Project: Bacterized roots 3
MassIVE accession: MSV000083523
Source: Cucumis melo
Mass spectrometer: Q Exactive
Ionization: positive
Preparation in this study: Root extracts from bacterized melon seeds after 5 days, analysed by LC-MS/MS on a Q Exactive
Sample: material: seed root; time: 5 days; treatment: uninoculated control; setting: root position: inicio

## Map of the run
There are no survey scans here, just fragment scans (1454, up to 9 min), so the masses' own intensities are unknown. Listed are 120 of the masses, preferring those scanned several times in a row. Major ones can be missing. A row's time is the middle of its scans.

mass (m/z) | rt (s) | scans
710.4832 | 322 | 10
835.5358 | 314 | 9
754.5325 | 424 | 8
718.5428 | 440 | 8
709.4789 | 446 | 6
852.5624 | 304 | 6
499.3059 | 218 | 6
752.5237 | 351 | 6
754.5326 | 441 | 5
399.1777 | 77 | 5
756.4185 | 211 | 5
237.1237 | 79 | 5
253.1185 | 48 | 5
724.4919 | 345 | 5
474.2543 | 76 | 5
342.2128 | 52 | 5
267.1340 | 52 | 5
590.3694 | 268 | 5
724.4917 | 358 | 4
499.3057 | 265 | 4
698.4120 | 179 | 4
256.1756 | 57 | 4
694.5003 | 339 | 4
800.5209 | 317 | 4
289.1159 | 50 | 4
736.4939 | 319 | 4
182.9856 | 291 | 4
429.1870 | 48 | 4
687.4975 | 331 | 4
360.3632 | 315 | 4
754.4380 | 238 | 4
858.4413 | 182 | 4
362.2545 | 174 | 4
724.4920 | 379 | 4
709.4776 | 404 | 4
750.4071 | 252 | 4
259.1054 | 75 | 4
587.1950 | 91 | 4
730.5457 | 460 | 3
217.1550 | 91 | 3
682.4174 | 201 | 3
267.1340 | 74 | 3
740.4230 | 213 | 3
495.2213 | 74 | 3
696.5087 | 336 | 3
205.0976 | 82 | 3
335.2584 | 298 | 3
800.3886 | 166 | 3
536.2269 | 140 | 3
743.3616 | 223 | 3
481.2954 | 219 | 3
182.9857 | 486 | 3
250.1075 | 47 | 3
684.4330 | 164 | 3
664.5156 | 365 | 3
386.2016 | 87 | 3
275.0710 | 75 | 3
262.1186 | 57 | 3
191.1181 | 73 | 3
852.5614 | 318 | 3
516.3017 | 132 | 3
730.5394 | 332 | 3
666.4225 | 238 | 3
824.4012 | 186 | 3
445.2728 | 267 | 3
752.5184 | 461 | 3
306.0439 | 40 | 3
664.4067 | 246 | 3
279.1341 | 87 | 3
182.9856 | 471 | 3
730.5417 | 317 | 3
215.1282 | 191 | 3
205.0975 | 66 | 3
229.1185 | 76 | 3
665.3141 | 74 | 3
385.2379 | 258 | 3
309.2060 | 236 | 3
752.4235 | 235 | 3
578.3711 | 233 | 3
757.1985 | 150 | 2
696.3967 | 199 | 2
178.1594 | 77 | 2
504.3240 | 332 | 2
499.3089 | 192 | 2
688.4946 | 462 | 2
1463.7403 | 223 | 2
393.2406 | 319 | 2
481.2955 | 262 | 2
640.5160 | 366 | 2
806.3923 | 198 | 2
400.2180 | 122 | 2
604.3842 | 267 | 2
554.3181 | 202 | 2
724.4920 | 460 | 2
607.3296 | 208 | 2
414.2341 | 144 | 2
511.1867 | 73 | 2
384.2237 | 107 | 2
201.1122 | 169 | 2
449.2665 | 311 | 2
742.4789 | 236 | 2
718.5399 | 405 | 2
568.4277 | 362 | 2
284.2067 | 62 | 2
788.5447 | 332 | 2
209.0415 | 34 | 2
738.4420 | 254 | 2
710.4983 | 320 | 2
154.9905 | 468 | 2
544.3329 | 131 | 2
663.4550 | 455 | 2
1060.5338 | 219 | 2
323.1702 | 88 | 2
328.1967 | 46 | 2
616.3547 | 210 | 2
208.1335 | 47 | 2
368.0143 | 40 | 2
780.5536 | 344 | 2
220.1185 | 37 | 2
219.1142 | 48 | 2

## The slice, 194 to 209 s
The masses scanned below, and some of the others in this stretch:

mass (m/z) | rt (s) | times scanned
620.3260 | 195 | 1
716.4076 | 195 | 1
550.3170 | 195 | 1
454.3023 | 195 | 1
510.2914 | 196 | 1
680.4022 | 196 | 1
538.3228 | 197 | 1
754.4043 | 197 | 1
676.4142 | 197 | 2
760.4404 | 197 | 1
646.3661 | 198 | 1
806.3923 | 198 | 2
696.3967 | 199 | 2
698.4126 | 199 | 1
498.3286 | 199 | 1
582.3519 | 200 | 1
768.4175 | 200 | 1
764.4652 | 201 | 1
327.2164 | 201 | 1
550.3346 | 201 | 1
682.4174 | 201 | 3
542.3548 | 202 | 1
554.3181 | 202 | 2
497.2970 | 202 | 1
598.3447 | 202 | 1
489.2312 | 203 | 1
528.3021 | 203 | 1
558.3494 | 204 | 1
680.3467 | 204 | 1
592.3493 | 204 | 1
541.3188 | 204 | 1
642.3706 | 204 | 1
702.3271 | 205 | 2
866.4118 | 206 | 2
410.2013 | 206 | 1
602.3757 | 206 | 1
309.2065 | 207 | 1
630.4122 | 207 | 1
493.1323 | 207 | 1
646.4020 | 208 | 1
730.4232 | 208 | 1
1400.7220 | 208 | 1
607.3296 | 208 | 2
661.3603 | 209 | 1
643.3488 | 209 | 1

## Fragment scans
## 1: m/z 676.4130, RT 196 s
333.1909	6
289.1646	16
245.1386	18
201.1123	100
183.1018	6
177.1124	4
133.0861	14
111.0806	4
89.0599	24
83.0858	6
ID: C30H62NO15+; most likely C30H58O15 as [M+NH4]+. No structure assigned. (p = 0.92).
Ranked candidates for C30H58O15 [M+NH4]+:
0.07 O=C(O)CCCCCCC(=O)OCCOCCOCCOCCOCCOCCOCCOCCOCCOCCOCCO (in silico)
0.04 O=C(CCCCCCC(=O)OCCOCCOCCOCCOCCOCCO)OCCOCCOCCOCCOCCO (in silico)
0.89 something else
Annotated peaks:
333.1909 C16H29O7+
289.1646 C14H25O6+
245.1386 C12H21O5+
201.1123 C10H17O4+
183.1018 C10H15O3+
133.0861 C6H13O3+
89.0599 C4H9O2+
83.0858 C6H11+

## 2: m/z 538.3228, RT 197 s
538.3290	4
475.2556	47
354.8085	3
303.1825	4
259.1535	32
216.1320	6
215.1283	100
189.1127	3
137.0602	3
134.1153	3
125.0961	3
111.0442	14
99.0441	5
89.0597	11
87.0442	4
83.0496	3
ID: Low-mass fragments fit 111.0442 C6H7O2+, 99.0441 C5H7O2+, 89.0597 C4H9O2+.

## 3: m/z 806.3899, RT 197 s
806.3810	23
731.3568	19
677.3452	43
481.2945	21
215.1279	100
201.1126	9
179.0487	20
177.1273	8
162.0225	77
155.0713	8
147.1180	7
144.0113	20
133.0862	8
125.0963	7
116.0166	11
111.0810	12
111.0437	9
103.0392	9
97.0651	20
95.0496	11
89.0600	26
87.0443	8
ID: Losses from the precursor: C2H5NO2 to 731.3568, C5H7NO3 to 677.3452. Low-mass fragments fit 133.0862 C6H13O3+, 125.0963 C8H13O+, 111.0810 C7H11O+, 103.0392 C4H7O3+, 97.0651 C6H9O+, 95.0496 C6H7O+, 89.0600 C4H9O2+, 87.0443 C4H7O2+.

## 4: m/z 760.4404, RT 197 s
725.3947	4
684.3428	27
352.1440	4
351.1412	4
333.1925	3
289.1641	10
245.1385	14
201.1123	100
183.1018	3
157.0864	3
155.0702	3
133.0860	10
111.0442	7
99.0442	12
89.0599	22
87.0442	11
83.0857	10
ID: Low-mass fragments fit 133.0860 C6H13O3+, 111.0442 C6H7O2+, 99.0442 C5H7O2+, 89.0599 C4H9O2+, 87.0442 C4H7O2+, 83.0857 C6H11+.

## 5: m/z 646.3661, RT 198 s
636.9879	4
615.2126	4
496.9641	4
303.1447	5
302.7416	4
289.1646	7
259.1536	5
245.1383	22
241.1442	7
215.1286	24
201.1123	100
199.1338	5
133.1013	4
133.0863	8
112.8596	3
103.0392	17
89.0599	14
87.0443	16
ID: C28H56NO15+; most likely C28H52O15 as [M+NH4]+. No structure assigned. (p = 0.95). Likely class: Carboxylic acids and derivatives.
Ranked candidates for C28H52O15 [M+NH4]+:
0.17 O=C(O)CCCCCCC(=O)OCCOCCOCCOCCOCCOCCOCCOCCOCCOCC(=O)O (in silico)
0.83 something else
Annotated peaks:
303.1447 C14H23O7+
289.1646 C14H25O6+
259.1536 C13H23O5+
245.1383 C12H21O5+
241.1442 C13H21O4+
215.1286 C11H19O4+
201.1123 C10H17O4+
199.1338 C11H19O3+
133.1013 C10H13+
133.0863 C6H13O3+
103.0392 C4H7O3+
89.0599 C4H9O2+
87.0443 C4H7O2+

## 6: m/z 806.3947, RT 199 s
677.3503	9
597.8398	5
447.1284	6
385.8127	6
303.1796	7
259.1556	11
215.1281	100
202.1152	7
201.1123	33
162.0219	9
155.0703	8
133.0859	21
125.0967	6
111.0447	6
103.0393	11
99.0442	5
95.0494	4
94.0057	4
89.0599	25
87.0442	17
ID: Tentative composition C39H61NNaO15+. Another ion of the same compound would help confirm this. (p = 0.58).
Annotated peaks:
677.3503 C34H54NaO12+
303.1796 C15H27O6+
259.1556 C14H22NNaO2+•
215.1281 C11H19O4+
201.1123 C10H17O4+
155.0703 C8H11O3+
133.0859 C6H13O3+
125.0967 C8H13O+
111.0447 C6H7O2+
103.0393 C4H7O3+
99.0442 C5H7O2+
95.0494 C6H7O+
89.0599 C4H9O2+
87.0442 C4H7O2+

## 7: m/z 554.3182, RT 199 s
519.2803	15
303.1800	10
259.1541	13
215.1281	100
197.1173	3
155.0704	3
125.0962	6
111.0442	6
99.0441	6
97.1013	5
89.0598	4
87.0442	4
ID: C25H48NO12+; most likely C25H44O12 as [M+NH4]+. No structure assigned. (p = 0.87). Likely class: Carboxylic acids and derivatives.
Annotated peaks:
519.2803 C25H43O11+
303.1800 C15H27O6+
259.1541 C13H23O5+
215.1281 C11H19O4+
125.0962 C8H13O+
111.0442 C6H7O2+
99.0441 C5H7O2+
97.1013 C7H13+
87.0442 C4H7O2+

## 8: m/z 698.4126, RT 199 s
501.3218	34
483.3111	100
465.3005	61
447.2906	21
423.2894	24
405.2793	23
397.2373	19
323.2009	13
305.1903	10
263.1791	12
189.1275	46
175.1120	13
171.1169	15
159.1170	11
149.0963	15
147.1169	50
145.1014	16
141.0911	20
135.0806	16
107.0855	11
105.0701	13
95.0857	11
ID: The ion is C36H60NO12+. (p = 0.99).
Annotated peaks:
501.3218 C30H45O6+
323.2009 C22H27O2+
305.1903 C22H25O+
263.1791 C20H23+
189.1275 C13H17O+
175.1120 C12H15O+
171.1169 C13H15+
159.1170 C12H15+
149.0963 C10H13O+
147.1169 C11H15+
145.1014 C11H13+
141.0911 C8H13O2+
135.0806 C9H11O+
107.0855 C8H11+
105.0701 C8H9+
95.0857 C7H11+

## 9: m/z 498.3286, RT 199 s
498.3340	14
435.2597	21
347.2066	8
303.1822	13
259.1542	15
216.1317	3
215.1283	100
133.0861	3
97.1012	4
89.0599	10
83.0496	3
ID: C23H48NO10+; most likely C23H44O10 as [M+NH4]+. No structure assigned. (p = 0.75).
Annotated peaks:
435.2597 C21H39O9+
259.1542 C13H23O5+
215.1283 C11H19O4+
89.0599 C4H9O2+

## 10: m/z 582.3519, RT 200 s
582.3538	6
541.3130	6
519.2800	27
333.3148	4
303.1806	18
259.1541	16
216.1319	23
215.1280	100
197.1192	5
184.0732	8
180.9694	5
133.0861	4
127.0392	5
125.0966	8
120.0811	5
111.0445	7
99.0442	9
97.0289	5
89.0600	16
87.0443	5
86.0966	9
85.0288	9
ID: C27H52NO12+; most likely C27H48O12 as [M+NH4]+. No structure assigned. (p = 0.70).
Annotated peaks:
582.3538 C27H52NO12+ precursor
519.2800 C25H43O11+
333.3148 C23H41O+
303.1806 C15H27O6+
259.1541 C13H23O5+
215.1280 C11H19O4+
133.0861 C6H13O3+
127.0392 C6H7O3+
125.0966 C8H13O+
111.0445 C6H7O2+
99.0442 C5H7O2+
97.0289 C5H5O2+
89.0600 C4H9O2+
87.0443 C4H7O2+
85.0288 C4H5O2+

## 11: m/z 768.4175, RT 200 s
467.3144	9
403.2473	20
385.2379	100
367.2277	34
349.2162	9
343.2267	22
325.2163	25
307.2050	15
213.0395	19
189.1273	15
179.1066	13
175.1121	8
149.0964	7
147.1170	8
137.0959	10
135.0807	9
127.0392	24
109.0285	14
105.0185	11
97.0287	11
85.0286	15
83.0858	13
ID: Low-mass fragments fit 149.0964 C10H13O+, 147.1170 C11H15+, 137.0959 C9H13O+, 135.0807 C9H11O+, 127.0392 C6H7O3+, 109.0285 C6H5O2+, 105.0185 C3H5O4+, 97.0287 C5H5O2+, 85.0286 C4H5O2+, 83.0858 C6H11+.

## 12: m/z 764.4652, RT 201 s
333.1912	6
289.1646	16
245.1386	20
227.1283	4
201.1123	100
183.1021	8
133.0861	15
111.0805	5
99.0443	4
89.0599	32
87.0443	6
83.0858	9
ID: C34H70NO17+; most likely C34H66O17 as [M+NH4]+. No structure assigned. (p = 0.83).
Ranked candidates for C34H66O17 [M+NH4]+:
0.15 O=C(O)CCCCCCC(=O)OCCOCCOCCOCCOCCOCCOCCOCCOCCOCCOCCOCCOCCO (in silico)
0.85 something else
Annotated peaks:
333.1912 C16H29O7+
289.1646 C14H25O6+
245.1386 C12H21O5+
201.1123 C10H17O4+
183.1021 C10H15O3+
133.0861 C6H13O3+
111.0805 C7H11O+
99.0443 C5H7O2+
89.0599 C4H9O2+
87.0443 C4H7O2+
83.0858 C6H11+

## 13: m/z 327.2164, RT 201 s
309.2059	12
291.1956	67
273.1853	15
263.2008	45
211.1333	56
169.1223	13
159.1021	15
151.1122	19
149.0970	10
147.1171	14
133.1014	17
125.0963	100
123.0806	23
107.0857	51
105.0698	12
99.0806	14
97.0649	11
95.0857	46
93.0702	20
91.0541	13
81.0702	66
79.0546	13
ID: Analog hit: FA 18:2;O3 | [M+H-H2O]+ | delta +15.9949 | +O. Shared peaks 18, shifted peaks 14. Ion formula C18H31O5+. The formula is firmer than the structure.
Annotated peaks:
309.2059 C18H29O4+
291.1956 C18H27O3+
273.1853 C18H25O2+
211.1333 C12H19O3+
151.1122 C10H15O+
149.0970 C10H13O+
147.1171 C11H15+
133.1014 C10H13+
125.0963 C8H13O+
123.0806 C8H11O+
107.0857 C8H11+
105.0698 C8H9+
99.0806 C6H11O+
97.0649 C6H9O+
95.0857 C7H11+
93.0702 C7H9+
91.0541 C7H7+
81.0702 C6H9+
79.0546 C6H7+

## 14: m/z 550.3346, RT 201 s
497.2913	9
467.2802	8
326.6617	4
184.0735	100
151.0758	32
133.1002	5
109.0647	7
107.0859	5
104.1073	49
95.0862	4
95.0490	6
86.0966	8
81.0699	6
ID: Low-mass fragments fit 151.0758 C9H11O2+, 109.0647 C7H9O+, 104.1073 C5H14NO+, 95.0490 C6H7O+, 86.0966 C5H12N+, 81.0699 C6H9+.

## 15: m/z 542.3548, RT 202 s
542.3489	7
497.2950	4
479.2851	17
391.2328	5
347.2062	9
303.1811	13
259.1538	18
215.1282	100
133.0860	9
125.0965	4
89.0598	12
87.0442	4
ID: C25H52NO11+; most likely C25H48O11 as [M+NH4]+. No structure assigned. (p = 0.94).
Annotated peaks:
542.3489 C25H52NO11+ precursor
479.2851 C23H43O10+
259.1538 C13H23O5+
215.1282 C11H19O4+
133.0860 C6H13O3+
125.0965 C8H13O+
89.0598 C4H9O2+

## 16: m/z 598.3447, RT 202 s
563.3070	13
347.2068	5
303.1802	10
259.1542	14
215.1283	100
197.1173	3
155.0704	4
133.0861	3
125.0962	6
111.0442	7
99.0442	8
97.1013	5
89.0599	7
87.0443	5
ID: C27H52NO13+; most likely C27H48O13 as [M+NH4]+. No structure assigned. (p = 0.96).
Annotated peaks:
563.3070 C27H47O12+
347.2068 C17H31O7+
303.1802 C15H27O6+
259.1542 C13H23O5+
215.1283 C11H19O4+
155.0704 C8H11O3+
125.0962 C8H13O+
111.0442 C6H7O2+
99.0442 C5H7O2+
97.1013 C7H13+
89.0599 C4H9O2+
87.0443 C4H7O2+

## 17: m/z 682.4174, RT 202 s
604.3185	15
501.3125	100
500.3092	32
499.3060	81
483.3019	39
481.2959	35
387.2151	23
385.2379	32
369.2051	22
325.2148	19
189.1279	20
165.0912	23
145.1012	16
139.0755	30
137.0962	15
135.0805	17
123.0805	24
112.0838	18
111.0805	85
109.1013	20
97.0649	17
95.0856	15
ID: C36H60NO11+; most likely C36H56O11 as [M+NH4]+. No structure assigned. (p = 0.93). Likely class: Steroids and steroid derivatives. A better scan would help confirm this.
Annotated peaks:
385.2379 C24H33O4+
369.2051 C23H29O4+
189.1279 C13H17O+
165.0912 C10H13O2+
145.1012 C11H13+
139.0755 C8H11O2+
137.0962 C9H13O+
135.0805 C9H11O+
123.0805 C8H11O+
111.0805 C7H11O+
109.1013 C8H13+
97.0649 C6H9O+
95.0856 C7H11+

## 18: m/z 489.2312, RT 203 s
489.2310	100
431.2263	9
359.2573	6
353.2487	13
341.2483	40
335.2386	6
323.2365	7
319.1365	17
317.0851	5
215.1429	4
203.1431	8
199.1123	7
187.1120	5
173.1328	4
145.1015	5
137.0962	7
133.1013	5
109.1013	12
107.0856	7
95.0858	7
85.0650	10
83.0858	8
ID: Formula candidates: C27H37O6S+, score 0.77. Under C27H37O6S+: fragment formulas: 431.2263 C25H35O4S+, 359.2573 C23H35O3+, 353.2487 C24H33O2+, 341.2483 C23H33O2+, 335.2386 C24H31O+, 323.2365 C23H31O+, 319.1365 C18H23O3S+, 317.0851 C17H17O4S+, 215.1429 C15H19O+, 203.1431 C14H19O+, 199.1123 C14H15O+, 187.1120 C13H15O+, 173.1328 C13H17+, 145.1015 C11H13+, 137.0962 C9H13O+, 133.1013 C10H13+, 109.1013 C8H13+, 107.0856 C8H11+, 95.0858 C7H11+, 85.0650 C5H9O+, 83.0858 C6H11+.

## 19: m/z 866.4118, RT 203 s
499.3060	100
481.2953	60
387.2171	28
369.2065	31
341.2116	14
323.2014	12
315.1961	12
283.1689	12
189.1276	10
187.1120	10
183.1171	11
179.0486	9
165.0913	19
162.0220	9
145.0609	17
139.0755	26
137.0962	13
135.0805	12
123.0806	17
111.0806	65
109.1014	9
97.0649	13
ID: Tentative composition C42H64N3O14S+. (p = 0.61).
Ranked candidates for C42H63N3O14S [M+H]+:
0.15 CC(=O)OC(C)(C)C(CC(=O)C(C)(O)C1C(O)CC2(C)C3CC=C4C(CC(O)C(=O)C4(C)C)C3(C)C(=O)CC12C)SCC(NC(=O)CCC(N)C(=O)O)C(=O)NCC(=O)O (in silico)
0.85 something else
Annotated peaks:
315.1961 C20H27O3+
189.1276 C13H17O+
187.1120 C13H15O+
183.1171 C14H15+
165.0913 C10H13O2+
162.0220 C5H8NO3S+
145.0609 C5H9N2O3+
139.0755 C8H11O2+
137.0962 C9H13O+
135.0805 C9H11O+
123.0806 C8H11O+
111.0806 C7H11O+
109.1014 C8H13+
97.0649 C6H9O+

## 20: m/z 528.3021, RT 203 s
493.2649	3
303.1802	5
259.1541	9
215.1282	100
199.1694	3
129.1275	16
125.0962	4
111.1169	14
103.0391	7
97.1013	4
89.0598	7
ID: C23H46NO12+; most likely C23H42O12 as [M+NH4]+. No structure assigned. (p = 0.95). Likely class: Carboxylic acids and derivatives.
Annotated peaks:
303.1802 C15H27O6+
259.1541 C13H23O5+
215.1282 C11H19O4+
129.1275 C8H17O+
125.0962 C8H13O+
111.1169 C8H15+
103.0391 C4H7O3+
89.0598 C4H9O2+

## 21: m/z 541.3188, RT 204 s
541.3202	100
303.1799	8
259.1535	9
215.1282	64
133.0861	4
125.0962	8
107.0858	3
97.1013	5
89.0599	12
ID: Formula candidates: C32H45O7+, score 0.25. Low-mass fragments fit 133.0861 C6H13O3+, 125.0962 C8H13O+, 97.1013 C7H13+, 89.0599 C4H9O2+.

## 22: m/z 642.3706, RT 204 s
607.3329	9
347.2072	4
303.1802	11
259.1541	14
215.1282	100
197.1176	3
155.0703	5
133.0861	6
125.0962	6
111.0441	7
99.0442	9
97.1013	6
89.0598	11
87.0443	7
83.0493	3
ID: Tentative composition C29H56NO14+. (p = 0.51).
Annotated peaks:
607.3329 C29H51O13+
303.1802 C15H27O6+
259.1541 C13H23O5+
215.1282 C11H19O4+
155.0703 C8H11O3+
133.0861 C6H13O3+
125.0962 C8H13O+
111.0441 C6H7O2+
99.0442 C5H7O2+
97.1013 C7H13+
89.0598 C4H9O2+
87.0443 C4H7O2+

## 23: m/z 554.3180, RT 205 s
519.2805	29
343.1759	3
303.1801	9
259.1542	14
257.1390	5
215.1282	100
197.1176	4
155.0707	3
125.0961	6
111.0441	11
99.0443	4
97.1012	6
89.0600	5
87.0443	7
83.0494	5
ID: C25H48NO12+; most likely C25H44O12 as [M+NH4]+. No structure assigned. (p = 0.87). Likely class: Carboxylic acids and derivatives.
Annotated peaks:
519.2805 C25H43O11+
303.1801 C15H27O6+
259.1542 C13H23O5+
257.1390 C13H21O5+
215.1282 C11H19O4+
197.1176 C11H17O3+
125.0961 C8H13O+
111.0441 C6H7O2+
99.0443 C5H7O2+
97.1012 C7H13+
89.0600 C4H9O2+
87.0443 C4H7O2+
83.0494 C5H7O+

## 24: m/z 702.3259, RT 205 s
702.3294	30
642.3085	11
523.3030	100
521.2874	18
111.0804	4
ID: Tentative composition C35H53NNaO10S+. (p = 0.64).
Annotated peaks:
702.3294 C35H53NNaO10S+ precursor
642.3085 C33H49NNaO8S+

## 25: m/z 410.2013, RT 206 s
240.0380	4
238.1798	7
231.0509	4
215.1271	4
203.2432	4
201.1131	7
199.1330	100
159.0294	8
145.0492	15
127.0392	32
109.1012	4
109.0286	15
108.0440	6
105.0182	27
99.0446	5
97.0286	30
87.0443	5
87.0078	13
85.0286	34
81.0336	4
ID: C17H32NO10+; most likely C17H28O10 as [M+NH4]+. No structure assigned. (p = 0.85).
Ranked candidates for C17H28O10 [M+NH4]+:
0.19 CCCCCCCC(=O)OC1OC(COC(=O)CC(=O)O)C(O)C(O)C1O (in silico)
0.81 something else
Annotated peaks:
238.1798 C14H24NO2+
201.1131 C10H17O4+
199.1330 C11H19O3+
159.0294 C6H7O5+
145.0492 C6H9O4+
127.0392 C6H7O3+
109.1012 C8H13+
109.0286 C6H5O2+
105.0182 C3H5O4+
99.0446 C5H7O2+
97.0286 C5H5O2+
87.0443 C4H7O2+
87.0078 C3H3O3+
85.0286 C4H5O2+

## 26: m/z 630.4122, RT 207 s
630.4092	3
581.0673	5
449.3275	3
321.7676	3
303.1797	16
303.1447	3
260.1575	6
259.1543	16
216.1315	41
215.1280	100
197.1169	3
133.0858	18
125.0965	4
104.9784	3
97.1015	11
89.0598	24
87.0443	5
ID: Low-mass fragments fit 133.0858 C6H13O3+, 97.1015 C7H13+, 89.0598 C4H9O2+, 87.0443 C4H7O2+.

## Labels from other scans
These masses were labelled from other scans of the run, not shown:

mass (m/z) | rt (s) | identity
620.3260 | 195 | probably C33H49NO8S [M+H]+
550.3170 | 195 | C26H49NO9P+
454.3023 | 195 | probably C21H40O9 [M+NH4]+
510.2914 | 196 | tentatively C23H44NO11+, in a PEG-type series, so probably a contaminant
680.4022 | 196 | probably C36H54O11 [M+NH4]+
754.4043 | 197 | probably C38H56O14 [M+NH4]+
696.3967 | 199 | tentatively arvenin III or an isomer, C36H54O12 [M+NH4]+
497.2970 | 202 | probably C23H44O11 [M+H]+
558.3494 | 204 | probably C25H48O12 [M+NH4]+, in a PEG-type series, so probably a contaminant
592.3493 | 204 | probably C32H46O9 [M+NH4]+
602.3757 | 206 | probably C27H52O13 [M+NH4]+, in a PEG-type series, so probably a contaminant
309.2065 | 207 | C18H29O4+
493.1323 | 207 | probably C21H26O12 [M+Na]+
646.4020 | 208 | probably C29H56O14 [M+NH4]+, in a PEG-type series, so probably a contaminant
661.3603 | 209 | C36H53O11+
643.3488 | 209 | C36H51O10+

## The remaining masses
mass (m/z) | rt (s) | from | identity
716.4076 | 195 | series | likely an ethoxylated polymer, in a series 44.026 Da apart in neutral mass
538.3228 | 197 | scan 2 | unknown
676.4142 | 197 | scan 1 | probably C30H58O15 [M+NH4]+, in a PEG-type series, so probably a contaminant
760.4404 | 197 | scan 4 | unknown
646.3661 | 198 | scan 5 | probably C28H52O15 [M+NH4]+
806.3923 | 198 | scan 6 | tentatively C39H61NNaO15+
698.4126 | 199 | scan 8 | C36H60NO12+
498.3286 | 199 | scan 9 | probably C23H44O10 [M+NH4]+
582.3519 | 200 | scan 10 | probably C27H48O12 [M+NH4]+
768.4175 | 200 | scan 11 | unknown
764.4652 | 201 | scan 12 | probably C34H66O17 [M+NH4]+
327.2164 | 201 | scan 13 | C18H31O5+
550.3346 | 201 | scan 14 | unknown
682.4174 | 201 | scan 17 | probably C36H56O11 [M+NH4]+
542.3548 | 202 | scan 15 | probably C25H48O11 [M+NH4]+
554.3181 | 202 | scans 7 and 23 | probably C25H44O12 [M+NH4]+, in a PEG-type series, so probably a contaminant
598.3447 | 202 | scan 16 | probably C27H48O13 [M+NH4]+, in a PEG-type series, so probably a contaminant
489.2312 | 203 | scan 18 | unknown
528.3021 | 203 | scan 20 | probably C23H42O12 [M+NH4]+
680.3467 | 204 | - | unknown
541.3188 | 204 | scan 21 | unknown
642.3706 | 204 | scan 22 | tentatively C29H56NO14+, in a PEG-type series, so probably a contaminant
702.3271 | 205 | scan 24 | tentatively C35H53NNaO10S+
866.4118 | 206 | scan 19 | tentatively C42H64N3O14S+
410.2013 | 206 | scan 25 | probably C17H28O10 [M+NH4]+
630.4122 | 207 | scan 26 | unknown
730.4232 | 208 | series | likely an ethoxylated polymer, in a series 44.026 Da apart in neutral mass
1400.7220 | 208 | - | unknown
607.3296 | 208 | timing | probably [M+Na]+ of the molecule that gives 602.3757 (C27H52O13), in a PEG-type series, so probably a contaminant

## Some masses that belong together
- At 206 s, 2 masses probably come from one molecule, C27H52O13, in a PEG-type series, so probably a contaminant: 602.3757 [M+NH4]+ and 607.3296 [M+Na]+.